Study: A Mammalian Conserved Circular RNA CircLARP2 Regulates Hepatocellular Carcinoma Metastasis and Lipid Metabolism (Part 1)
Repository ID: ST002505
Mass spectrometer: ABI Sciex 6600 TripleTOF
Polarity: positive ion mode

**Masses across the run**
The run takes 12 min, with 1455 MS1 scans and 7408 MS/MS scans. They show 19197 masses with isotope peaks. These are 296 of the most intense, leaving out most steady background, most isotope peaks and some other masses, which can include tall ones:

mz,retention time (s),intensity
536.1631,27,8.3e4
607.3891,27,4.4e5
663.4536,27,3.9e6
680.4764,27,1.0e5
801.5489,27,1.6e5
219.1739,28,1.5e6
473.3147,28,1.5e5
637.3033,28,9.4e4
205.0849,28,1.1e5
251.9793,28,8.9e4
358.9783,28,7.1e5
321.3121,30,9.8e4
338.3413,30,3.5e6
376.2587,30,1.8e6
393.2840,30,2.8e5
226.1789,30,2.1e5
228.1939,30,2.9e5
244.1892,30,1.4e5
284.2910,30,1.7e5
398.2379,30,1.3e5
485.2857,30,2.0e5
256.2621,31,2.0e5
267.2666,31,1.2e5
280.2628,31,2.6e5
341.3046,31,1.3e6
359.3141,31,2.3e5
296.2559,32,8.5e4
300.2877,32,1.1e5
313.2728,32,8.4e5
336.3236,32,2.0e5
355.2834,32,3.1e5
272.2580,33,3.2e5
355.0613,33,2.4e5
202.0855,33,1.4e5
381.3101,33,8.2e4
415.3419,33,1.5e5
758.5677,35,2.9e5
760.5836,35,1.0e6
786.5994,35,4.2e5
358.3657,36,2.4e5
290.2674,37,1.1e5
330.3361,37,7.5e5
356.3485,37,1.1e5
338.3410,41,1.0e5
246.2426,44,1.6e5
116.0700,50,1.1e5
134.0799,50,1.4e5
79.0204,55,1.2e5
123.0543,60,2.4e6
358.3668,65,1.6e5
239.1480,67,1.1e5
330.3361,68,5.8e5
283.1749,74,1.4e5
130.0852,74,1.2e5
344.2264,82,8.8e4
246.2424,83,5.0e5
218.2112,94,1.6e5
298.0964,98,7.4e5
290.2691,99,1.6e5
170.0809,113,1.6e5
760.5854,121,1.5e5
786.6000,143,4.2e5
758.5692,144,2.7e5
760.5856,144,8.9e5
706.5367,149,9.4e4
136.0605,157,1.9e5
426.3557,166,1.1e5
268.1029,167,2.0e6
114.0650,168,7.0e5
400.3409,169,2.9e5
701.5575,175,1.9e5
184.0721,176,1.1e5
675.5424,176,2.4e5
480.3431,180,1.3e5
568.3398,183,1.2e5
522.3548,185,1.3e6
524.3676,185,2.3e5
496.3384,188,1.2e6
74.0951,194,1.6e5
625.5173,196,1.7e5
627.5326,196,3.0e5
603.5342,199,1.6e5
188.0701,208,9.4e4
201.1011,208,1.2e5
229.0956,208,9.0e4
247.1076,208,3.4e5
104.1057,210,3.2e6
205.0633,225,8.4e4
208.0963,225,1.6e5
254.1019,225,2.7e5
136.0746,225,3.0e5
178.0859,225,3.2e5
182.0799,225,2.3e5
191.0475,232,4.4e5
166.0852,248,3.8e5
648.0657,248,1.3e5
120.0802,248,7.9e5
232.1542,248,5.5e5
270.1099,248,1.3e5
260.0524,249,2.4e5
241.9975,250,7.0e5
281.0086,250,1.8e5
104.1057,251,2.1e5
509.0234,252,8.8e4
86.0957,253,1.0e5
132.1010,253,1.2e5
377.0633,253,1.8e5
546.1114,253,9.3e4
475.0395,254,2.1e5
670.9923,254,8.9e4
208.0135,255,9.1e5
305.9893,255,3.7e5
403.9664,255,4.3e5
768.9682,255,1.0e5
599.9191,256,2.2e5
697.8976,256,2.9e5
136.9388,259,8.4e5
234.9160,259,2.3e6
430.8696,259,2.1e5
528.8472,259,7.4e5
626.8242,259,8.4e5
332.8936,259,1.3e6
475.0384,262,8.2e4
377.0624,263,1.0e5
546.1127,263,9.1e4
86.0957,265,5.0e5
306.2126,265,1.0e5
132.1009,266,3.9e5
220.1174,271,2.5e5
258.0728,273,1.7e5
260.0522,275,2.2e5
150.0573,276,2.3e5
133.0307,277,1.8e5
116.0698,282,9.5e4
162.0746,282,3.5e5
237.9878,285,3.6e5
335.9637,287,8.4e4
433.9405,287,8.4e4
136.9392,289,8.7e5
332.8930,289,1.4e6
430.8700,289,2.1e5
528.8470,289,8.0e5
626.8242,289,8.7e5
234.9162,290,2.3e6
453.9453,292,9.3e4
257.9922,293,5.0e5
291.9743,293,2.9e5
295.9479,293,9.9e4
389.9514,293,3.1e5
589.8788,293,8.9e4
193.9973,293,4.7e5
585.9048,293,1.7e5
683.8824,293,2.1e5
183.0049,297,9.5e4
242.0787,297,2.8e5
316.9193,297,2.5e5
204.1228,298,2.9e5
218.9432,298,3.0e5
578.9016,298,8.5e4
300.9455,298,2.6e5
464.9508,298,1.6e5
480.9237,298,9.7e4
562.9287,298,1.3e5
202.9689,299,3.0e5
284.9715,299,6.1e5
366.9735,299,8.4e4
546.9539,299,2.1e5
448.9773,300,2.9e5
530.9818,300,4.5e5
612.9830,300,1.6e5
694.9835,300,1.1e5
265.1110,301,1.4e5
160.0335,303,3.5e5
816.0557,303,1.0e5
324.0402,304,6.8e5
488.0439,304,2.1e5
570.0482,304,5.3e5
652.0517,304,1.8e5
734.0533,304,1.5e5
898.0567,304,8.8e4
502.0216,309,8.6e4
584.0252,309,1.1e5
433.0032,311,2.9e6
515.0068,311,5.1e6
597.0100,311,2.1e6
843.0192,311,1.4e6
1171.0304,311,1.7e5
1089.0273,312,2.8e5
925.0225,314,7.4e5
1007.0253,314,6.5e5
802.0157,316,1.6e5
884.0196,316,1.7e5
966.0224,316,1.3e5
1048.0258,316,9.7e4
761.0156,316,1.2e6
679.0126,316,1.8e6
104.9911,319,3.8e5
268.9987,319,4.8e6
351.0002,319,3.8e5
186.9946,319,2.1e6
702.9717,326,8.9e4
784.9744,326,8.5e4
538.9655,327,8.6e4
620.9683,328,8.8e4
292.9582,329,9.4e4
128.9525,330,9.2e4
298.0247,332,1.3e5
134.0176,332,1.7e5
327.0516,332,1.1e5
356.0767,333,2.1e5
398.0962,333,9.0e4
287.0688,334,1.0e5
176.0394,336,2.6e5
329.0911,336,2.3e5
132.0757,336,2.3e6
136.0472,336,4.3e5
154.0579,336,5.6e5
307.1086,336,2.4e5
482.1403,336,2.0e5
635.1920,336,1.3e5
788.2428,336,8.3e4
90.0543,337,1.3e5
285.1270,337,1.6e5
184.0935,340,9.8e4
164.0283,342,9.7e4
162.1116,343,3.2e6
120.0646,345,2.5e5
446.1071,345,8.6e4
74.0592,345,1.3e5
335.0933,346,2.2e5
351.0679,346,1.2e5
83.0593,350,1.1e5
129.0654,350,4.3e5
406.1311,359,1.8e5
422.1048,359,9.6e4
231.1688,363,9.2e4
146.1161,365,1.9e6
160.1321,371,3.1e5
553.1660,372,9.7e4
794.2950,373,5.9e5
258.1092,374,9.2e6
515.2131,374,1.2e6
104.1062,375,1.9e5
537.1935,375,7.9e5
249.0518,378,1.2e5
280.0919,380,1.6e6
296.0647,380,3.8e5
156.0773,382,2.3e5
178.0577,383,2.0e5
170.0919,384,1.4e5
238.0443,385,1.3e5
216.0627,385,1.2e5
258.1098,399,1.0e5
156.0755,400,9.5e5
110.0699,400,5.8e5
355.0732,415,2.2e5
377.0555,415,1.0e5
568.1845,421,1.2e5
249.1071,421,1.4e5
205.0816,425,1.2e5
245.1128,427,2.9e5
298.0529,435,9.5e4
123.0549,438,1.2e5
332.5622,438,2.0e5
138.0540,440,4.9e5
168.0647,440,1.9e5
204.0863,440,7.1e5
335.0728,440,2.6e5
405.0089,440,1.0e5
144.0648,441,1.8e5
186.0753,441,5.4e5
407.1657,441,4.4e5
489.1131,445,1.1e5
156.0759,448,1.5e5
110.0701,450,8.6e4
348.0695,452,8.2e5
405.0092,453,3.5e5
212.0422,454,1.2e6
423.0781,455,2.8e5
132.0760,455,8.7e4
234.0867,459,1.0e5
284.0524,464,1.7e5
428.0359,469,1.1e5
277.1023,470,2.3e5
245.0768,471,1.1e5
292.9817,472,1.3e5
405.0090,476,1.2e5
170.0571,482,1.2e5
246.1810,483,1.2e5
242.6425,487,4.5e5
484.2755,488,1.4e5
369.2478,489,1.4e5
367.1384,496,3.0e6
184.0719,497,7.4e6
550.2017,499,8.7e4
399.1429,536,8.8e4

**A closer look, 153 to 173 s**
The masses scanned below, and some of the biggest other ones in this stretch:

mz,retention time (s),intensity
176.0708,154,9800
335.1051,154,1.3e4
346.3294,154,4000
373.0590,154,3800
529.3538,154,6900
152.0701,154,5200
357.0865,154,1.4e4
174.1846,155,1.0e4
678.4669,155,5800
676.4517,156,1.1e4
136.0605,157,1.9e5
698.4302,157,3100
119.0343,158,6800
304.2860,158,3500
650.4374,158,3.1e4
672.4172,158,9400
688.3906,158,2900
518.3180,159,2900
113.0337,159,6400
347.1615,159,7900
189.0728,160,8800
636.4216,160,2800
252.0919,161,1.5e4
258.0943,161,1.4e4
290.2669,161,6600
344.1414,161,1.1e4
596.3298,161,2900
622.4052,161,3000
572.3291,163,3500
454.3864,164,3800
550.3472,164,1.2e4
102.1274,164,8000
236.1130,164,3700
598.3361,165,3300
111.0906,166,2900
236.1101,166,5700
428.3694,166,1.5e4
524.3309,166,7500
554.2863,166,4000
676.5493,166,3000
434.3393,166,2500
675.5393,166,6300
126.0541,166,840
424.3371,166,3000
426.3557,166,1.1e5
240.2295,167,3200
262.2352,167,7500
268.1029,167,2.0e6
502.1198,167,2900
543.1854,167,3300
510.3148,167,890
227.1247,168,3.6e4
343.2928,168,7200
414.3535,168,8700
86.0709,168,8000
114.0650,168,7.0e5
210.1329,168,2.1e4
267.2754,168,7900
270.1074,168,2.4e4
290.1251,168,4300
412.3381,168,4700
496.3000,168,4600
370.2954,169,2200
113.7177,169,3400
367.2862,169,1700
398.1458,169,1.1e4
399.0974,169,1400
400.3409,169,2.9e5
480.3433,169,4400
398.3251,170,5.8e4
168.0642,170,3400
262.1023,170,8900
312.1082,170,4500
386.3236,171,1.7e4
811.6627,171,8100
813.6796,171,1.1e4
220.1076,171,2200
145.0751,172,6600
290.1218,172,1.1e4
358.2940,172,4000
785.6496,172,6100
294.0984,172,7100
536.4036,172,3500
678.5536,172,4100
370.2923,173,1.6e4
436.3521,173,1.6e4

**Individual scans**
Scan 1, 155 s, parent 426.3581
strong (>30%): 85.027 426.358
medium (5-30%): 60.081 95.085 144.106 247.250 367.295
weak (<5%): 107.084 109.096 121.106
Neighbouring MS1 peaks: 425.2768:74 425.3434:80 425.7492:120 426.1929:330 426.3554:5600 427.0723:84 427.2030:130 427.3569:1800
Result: Ion formula C25H48NO4+; adduct and structure open. (p = 1.00).
Peak formulas, by exact mass:
  60.081 = C3H10N+
  85.027 = C4H5O2+
  95.085 = C7H11+
  426.358 = precursor

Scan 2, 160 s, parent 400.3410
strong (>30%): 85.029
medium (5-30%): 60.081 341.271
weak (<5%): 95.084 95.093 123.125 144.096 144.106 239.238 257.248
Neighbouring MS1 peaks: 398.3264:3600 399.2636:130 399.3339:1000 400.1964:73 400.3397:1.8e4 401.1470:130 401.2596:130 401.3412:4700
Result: Ion formula C23H46NO4+; adduct and structure open. (p = 1.00). Class: Fatty Acyls.
Peak formulas, by exact mass:
  60.081 = C3H10N+
  85.029 = C4H5O2+
  239.238 = C16H31O+
  341.271 = C20H37O4+

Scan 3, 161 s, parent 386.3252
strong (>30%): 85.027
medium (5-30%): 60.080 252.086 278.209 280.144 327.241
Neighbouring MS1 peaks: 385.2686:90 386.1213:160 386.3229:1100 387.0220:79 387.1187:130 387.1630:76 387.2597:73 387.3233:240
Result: Ion formula C22H44NO4+; adduct and structure open. (p = 0.98).
Peak formulas, by exact mass:
  60.080 = C3H10N+
  85.027 = C4H5O2+

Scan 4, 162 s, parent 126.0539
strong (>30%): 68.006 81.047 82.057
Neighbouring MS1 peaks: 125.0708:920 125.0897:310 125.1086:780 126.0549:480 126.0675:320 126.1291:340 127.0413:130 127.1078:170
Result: Ion formula C6H8NO2+; adduct and structure open. Possibly formed in the source. Much of the strong signal is not assigned to this ion. The spectrum may be mixed.

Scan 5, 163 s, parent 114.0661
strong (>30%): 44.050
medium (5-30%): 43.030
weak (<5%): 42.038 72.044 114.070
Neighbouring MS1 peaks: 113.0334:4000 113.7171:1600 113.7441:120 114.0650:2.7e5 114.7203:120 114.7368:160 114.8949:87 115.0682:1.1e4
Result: Ion formula C4H8N3O+; adduct and structure open. Possibly formed in the source. (p = 1.00).
Peak formulas, by exact mass:
  44.050 = C2H6N+

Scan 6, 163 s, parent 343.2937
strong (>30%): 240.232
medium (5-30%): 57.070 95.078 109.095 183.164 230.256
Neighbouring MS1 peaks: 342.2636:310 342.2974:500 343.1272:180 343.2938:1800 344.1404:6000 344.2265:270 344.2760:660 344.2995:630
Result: Ion formula C19H39N2O3+; adduct and structure open. (p = 0.98).
Peak formulas, by exact mass:
  57.070 = C4H9+
  240.232 = C15H30NO+

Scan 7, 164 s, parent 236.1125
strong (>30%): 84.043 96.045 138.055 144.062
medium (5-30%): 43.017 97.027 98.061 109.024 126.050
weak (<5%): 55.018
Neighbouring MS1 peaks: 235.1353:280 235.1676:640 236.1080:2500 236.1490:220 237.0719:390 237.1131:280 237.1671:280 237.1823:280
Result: Likely formula C9H17NO6 ([M+H]+, ion C9H18NO6+). (p = 0.92). Class: Organooxygen compounds.
Chance of each structure for C9H17NO6 [M+H]+:
  Methyl 2-acetamido-2-deoxy-glucopyranoside, COC1OC(CO)C(O)C(O)C1NC(C)=O (0.15)
  COC1C(O)C(CO)OC(O)C1NC(C)=O (0.08)
  COC1C(CO)OC(O)C(NC(C)=O)C1O (0.03)
  other (0.74)
Peak formulas, by exact mass:
  43.017 = C2H3O+
  55.018 = C3H3O+
  84.043 = C4H6NO+
  96.045 = C5H6NO+
  97.027 = C5H5O2+
  98.061 = C5H8NO+
  138.055 = C7H8NO2+

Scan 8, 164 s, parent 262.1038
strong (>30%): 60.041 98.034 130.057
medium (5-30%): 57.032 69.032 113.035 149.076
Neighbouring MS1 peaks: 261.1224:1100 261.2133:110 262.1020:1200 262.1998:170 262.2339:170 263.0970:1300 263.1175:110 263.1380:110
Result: Likely formula C9H15N3O6 ([M+H]+, ion C9H16N3O6+).

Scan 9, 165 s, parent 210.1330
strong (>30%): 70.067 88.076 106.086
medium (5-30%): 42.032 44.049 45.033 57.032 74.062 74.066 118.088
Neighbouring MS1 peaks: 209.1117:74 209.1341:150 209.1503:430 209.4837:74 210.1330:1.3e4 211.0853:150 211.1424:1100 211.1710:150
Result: Likely bis-tris, OCCN(CCO)C(CO)(CO)CO (C8H19NO5, [M+H]+). (p = 0.76). Class: Organonitrogen compounds.
Chance of each structure for C8H19NO5 [M+H]+:
  bis-tris, OCCN(CCO)C(CO)(CO)CO (0.76)
  other (0.24)
Peak formulas, by exact mass:
  42.032 = C2H4N+
  44.049 = C2H6N+
  45.033 = C2H5O+
  57.032 = C3H5O+
  88.076 = C4H10NO+
  106.086 = C4H12NO2+ from *N(CCO)CCO

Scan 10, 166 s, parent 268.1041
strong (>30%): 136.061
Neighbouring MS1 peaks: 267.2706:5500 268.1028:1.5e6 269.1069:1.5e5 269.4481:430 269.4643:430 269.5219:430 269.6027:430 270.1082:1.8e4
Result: Tentatively Adenosine, Nc1ncnc2c1ncn2C1OC(CO)C(O)C1O or a related isomer (C10H13N5O4, [M+H]+). A better scan would help confirm this. (p = 0.66).
Chance of each structure for C10H13N5O4 [M+H]+:
  Adenosine, Nc1ncnc2c1ncn2C1OC(CO)C(O)C1O (0.30)
  other (0.70)

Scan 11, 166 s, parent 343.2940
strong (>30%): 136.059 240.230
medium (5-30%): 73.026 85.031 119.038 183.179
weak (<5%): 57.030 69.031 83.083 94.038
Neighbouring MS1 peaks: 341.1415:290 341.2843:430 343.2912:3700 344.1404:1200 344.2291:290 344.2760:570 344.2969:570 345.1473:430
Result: Tentative composition C19H39N2O3+. (p = 0.82). Class: Carboxylic acids and derivatives. A better scan would help confirm this.
Peak formulas, by exact mass:
  240.230 = C15H30NO+

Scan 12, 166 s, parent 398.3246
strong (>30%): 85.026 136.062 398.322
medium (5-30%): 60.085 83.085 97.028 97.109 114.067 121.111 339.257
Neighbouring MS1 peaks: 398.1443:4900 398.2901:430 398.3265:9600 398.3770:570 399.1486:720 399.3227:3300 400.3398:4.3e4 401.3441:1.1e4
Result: Ion formula C23H44NO4+; adduct and structure open. Much of the strong signal is not assigned to this ion.

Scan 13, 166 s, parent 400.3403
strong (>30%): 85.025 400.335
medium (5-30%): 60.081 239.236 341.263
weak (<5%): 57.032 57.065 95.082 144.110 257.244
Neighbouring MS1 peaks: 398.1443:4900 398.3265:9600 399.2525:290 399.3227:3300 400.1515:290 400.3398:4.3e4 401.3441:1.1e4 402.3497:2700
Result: Ion formula C23H46NO4+; adduct and structure open. A better scan would help confirm this. Much of the strong signal is not assigned to this ion.

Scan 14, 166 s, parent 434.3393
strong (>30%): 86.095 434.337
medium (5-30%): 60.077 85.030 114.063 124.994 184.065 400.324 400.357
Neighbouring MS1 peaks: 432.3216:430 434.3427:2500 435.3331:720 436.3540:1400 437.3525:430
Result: Ion formula C23H49NO4P+; adduct and structure open. A better scan would help confirm this.

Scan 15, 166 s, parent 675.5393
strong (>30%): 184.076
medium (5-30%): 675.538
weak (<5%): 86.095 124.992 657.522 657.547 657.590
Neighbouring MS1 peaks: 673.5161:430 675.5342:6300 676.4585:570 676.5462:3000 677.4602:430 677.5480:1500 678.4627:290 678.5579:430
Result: Likely formula C37H75N2O6P ([M+H]+, ion C37H76N2O6P+). (p = 0.98). Class: Sphingolipids.
Peak formulas, by exact mass:
  184.076 = C12H10NO+
  675.538 = precursor

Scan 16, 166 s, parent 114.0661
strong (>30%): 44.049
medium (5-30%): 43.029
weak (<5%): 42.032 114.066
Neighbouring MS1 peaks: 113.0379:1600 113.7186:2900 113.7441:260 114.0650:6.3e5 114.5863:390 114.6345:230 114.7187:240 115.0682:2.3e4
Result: Ion formula C4H8N3O+; adduct and structure open. Possibly formed in the source. (p = 1.00).
Peak formulas, by exact mass:
  44.049 = C2H6N+
  114.066 = precursor

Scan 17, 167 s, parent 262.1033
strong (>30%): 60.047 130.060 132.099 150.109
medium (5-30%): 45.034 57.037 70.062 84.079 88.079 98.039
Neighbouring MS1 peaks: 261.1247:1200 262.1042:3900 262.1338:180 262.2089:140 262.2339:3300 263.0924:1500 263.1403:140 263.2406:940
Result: Ion formula C9H16N3O6+; adduct and structure open. A better scan would help confirm this.

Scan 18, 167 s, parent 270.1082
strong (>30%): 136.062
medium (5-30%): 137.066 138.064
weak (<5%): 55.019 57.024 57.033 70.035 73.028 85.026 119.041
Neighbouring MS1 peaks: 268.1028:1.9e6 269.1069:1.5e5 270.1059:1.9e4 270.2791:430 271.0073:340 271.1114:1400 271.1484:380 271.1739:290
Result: Tentative formulas, best first: C11H16N3O5+, score 0.47. Precursor loses C5H8O4 to 138.064.

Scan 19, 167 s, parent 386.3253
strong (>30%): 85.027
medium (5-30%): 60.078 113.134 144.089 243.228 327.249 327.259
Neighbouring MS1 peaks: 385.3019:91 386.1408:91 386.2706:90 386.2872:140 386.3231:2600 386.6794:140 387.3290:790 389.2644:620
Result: Ion formula C22H44NO4+; adduct and structure open. (p = 1.00). Class: Fatty Acyls.
Peak formulas, by exact mass:
  85.027 = C4H5O2+

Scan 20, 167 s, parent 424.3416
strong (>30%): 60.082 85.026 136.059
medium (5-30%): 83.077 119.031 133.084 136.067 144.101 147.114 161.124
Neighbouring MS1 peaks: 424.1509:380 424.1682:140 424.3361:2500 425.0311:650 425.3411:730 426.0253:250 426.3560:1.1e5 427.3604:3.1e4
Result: Ion formula C25H46NO4+; adduct and structure open.

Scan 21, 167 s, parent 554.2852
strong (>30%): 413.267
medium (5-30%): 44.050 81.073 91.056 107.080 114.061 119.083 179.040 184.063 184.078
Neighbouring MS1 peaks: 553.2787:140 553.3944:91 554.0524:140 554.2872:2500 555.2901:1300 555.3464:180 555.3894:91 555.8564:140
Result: Precursor loses C2H8NO4P to 413.267. Small ions: 107.080 C3H11N2O2+, 44.050 C2H6N+.

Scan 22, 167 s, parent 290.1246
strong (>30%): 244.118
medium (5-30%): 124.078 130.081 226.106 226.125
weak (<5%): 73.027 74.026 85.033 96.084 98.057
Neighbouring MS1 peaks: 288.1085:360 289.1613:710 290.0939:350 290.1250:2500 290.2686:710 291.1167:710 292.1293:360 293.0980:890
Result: Tentative formulas, best first: C13H24NO2S2+, score 0.14. Precursor loses CH2O2 to 244.118.

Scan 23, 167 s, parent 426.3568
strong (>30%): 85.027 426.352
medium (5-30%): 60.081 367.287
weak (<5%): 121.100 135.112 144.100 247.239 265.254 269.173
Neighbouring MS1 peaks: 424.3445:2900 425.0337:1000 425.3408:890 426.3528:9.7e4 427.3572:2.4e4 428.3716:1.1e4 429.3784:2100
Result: CAR 18:1, C25H47NO4, [M+H]+ (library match). Compound class: acylcarnitine.
Peak formulas, by exact mass:
  60.081 = C3H10N+
  85.027 = C4H5O2+
  121.100 = C9H13+
  265.254 = C18H33O+
  269.173 = C15H25O4+
  426.352 = precursor

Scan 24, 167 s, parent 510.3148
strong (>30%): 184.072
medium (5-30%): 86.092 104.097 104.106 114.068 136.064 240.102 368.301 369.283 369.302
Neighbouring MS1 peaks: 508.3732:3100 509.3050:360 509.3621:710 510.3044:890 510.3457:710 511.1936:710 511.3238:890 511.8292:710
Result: Tentative composition C24H49NO8P+. (p = 0.74). Class: Glycerophospholipids.
Peak formulas, by exact mass:
  104.106 = C5H14NO+
  184.072 = C5H15NO4P+
  240.102 = C15H14NO2+
  369.302 = C22H41O4+

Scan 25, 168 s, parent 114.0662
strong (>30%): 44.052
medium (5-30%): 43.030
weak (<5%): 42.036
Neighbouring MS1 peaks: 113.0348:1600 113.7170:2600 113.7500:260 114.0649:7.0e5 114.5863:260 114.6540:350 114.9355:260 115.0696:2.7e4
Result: Ion formula C4H8N3O+; adduct and structure open. Possibly formed in the source. Much of the strong signal is not assigned to this ion.

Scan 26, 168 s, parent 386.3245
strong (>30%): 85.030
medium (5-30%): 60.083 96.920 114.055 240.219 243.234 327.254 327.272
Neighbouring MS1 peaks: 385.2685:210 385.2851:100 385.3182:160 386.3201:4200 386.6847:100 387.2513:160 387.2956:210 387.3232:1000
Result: Tentative composition C22H44NO4+. A better scan would help confirm this. Much of the strong signal is not assigned to this ion.

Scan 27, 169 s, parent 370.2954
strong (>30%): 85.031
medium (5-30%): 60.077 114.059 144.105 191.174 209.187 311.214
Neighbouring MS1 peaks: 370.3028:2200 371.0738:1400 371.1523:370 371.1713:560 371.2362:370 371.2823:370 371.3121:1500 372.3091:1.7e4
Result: Tentative composition C21H40NO4+. A better scan would help confirm this. Much of the strong signal is not assigned to this ion.

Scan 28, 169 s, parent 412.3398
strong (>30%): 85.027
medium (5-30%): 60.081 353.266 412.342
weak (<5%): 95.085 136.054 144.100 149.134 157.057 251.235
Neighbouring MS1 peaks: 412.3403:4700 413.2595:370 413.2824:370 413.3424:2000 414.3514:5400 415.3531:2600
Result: Lipid: CAR 17:1 (C24H45NO4, [M+H]+).
Peak formulas, by exact mass:
  60.081 = C3H10N+
  85.027 = C4H5O2+
  353.266 = C21H37O4+
  412.342 = precursor

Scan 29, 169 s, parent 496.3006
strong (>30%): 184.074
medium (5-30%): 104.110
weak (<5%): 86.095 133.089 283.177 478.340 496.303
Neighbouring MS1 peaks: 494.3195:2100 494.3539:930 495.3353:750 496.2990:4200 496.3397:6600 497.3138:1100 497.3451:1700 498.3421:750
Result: [M+H]+ of PC 15:0, C23H46NO8P. (p = 0.91)

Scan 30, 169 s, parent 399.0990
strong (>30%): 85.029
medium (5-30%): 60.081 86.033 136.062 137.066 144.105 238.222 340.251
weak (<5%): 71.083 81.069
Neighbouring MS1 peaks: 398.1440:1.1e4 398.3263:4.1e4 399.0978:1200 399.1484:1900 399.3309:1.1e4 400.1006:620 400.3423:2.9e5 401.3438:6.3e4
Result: Small ions: 85.029 C4H5O2+, 60.081 C3H10N+. The spectrum may be mixed.

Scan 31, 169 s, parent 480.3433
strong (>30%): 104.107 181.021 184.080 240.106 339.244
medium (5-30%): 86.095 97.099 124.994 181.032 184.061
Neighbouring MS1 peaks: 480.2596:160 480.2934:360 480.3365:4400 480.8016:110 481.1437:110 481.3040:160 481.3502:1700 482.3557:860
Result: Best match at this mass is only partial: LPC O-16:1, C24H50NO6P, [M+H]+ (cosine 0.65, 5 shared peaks). Small ions: 104.107 C5H14NO+.

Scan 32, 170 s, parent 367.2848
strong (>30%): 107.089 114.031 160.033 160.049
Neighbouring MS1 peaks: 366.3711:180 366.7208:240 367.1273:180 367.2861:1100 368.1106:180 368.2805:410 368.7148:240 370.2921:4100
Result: Tentative composition C22H39O4+. This ion alone may not settle the call. Much of the strong signal is not assigned to this ion.

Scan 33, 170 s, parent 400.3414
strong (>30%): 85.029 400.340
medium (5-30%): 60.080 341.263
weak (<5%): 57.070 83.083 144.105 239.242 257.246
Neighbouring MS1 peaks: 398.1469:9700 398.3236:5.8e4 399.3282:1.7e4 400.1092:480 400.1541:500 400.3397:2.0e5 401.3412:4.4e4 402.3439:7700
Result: Ion formula C23H46NO4+; adduct and structure open. (p = 1.00).
Peak formulas, by exact mass:
  60.080 = C3H10N+
  85.029 = C4H5O2+
  400.340 = precursor

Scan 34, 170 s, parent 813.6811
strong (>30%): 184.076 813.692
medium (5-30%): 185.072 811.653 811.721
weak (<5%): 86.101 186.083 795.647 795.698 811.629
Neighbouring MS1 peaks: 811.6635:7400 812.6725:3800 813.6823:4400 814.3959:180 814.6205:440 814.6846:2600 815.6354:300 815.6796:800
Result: Likely the lipid SM 42:2;O2 (C47H93N2O6P, [M+H]+). (p = 0.88).
Peak formulas, by exact mass:
  184.076 = C12H10NO+
  813.692 = precursor

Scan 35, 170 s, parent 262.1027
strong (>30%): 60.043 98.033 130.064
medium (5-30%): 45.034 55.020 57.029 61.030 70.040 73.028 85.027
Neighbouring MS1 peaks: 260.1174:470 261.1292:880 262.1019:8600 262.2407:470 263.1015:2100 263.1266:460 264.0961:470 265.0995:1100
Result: Likely formula C9H15N3O6 ([M+H]+, ion C9H16N3O6+).

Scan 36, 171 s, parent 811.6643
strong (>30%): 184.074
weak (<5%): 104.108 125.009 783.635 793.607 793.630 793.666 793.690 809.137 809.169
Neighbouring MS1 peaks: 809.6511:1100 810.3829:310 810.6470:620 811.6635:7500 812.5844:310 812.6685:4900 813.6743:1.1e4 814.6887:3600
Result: sphingomyelin; SM 42:3;O2; C47H91N2O6P; [M+H]+. Sum composition; the individual chains are not resolved.

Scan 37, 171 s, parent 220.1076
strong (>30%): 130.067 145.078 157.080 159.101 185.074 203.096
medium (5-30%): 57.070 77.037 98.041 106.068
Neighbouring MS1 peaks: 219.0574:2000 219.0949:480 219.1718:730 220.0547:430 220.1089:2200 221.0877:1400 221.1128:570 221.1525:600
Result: Tentative composition C11H14N3O2+. This spectrum alone may not be enough to confirm it. Much of the strong signal is not assigned to this ion.

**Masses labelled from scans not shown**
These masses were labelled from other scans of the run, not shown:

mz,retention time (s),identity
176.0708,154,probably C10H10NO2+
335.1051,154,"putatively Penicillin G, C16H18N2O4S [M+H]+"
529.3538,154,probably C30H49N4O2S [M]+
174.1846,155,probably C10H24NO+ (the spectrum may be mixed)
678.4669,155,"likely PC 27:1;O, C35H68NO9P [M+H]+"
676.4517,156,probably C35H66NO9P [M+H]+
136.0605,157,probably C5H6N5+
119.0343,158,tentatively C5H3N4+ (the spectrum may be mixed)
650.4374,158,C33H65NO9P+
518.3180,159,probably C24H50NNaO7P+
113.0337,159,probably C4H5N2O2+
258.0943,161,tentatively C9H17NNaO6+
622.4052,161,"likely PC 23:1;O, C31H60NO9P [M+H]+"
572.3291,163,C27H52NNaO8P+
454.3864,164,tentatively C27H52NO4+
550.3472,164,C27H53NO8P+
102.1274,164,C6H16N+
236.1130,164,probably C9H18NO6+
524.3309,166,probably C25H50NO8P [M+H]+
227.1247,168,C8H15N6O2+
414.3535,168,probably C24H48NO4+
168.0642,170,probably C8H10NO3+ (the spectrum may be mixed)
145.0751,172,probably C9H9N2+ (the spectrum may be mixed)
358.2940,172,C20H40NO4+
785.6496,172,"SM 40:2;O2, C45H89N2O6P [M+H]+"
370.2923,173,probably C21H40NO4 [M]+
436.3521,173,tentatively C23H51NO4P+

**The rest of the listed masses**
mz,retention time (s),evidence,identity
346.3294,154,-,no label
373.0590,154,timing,probably [M+K]+ of the molecule that gives 335.1051 (putatively Penicillin G)
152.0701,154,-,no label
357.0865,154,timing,probably [M+Na]+ of the molecule that gives 335.1051 (putatively Penicillin G)
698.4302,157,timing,probably [M+Na]+ of the molecule that gives 676.4517 (C35H66NO9P)
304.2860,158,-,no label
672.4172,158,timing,probably [M+Na]+ of the molecule that gives 650.4374 (C33H64NO9P)
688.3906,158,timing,probably [M+K]+ of the molecule that gives 650.4374 (C33H64NO9P)
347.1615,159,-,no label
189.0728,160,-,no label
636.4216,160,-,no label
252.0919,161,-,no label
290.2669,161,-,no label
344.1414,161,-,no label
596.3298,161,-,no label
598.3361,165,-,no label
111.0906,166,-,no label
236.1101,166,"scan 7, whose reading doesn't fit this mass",no label
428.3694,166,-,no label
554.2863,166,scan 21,no label
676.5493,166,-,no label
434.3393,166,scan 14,probably C23H49NO4P+
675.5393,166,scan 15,probably C37H75N2O6P [M+H]+
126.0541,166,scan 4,probably C6H8NO2+ (the spectrum may be mixed)
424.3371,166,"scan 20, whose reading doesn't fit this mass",no label
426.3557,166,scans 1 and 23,"putatively CAR 18:1, C25H47NO4 [M+H]+"
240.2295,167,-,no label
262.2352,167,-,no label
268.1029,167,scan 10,"tentatively Adenosine or an isomer, C10H13N5O4 [M+H]+"
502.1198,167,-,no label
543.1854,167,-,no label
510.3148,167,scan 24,tentatively C24H49NO8P+
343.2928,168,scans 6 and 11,C19H39N2O3+
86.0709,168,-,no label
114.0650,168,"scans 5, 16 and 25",C4H8N3O+
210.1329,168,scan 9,"likely bis-tris, C8H19NO5 [M+H]+, usually a lab contaminant"
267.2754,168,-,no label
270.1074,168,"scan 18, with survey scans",probably an isotope peak of 268.1029
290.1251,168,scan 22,no label
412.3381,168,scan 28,"CAR 17:1, C24H45NO4 [M+H]+"
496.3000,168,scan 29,"PC 15:0, C23H46NO8P [M+H]+"
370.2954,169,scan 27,tentatively C21H40NO4+ (the spectrum may be mixed)
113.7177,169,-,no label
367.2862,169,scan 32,tentatively C22H39O4+ (the spectrum may be mixed)
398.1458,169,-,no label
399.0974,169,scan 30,no label
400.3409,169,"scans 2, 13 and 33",C23H46NO4+
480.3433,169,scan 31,no label
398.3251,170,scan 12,probably C23H44NO4+ (the spectrum may be mixed)
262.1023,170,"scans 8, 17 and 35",probably C9H15N3O6 [M+H]+
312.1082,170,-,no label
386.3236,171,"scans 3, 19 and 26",C22H44NO4+
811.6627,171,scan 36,"SM 42:3;O2, C47H91N2O6P [M+H]+"
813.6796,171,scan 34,"likely SM 42:2;O2, C47H93N2O6P [M+H]+"
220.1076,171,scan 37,tentatively C11H14N3O2+ (the spectrum may be mixed)
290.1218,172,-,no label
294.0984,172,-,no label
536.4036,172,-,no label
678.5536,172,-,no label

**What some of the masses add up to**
- At 154 s, 3 masses probably come from one molecule, putatively Penicillin G (C16H18N2O4S): 335.1051 [M+H]+, 357.0865 [M+Na]+ and 373.0590 [M+K]+.
- At 156 s, 2 masses probably come from one molecule, C35H66NO9P: 676.4517 [M+H]+ and 698.4302 [M+Na]+.
- At 158 s, 3 masses probably come from one molecule, C33H64NO9P: 650.4374 [M+H]+, 672.4172 [M+Na]+ and 688.3906 [M+K]+.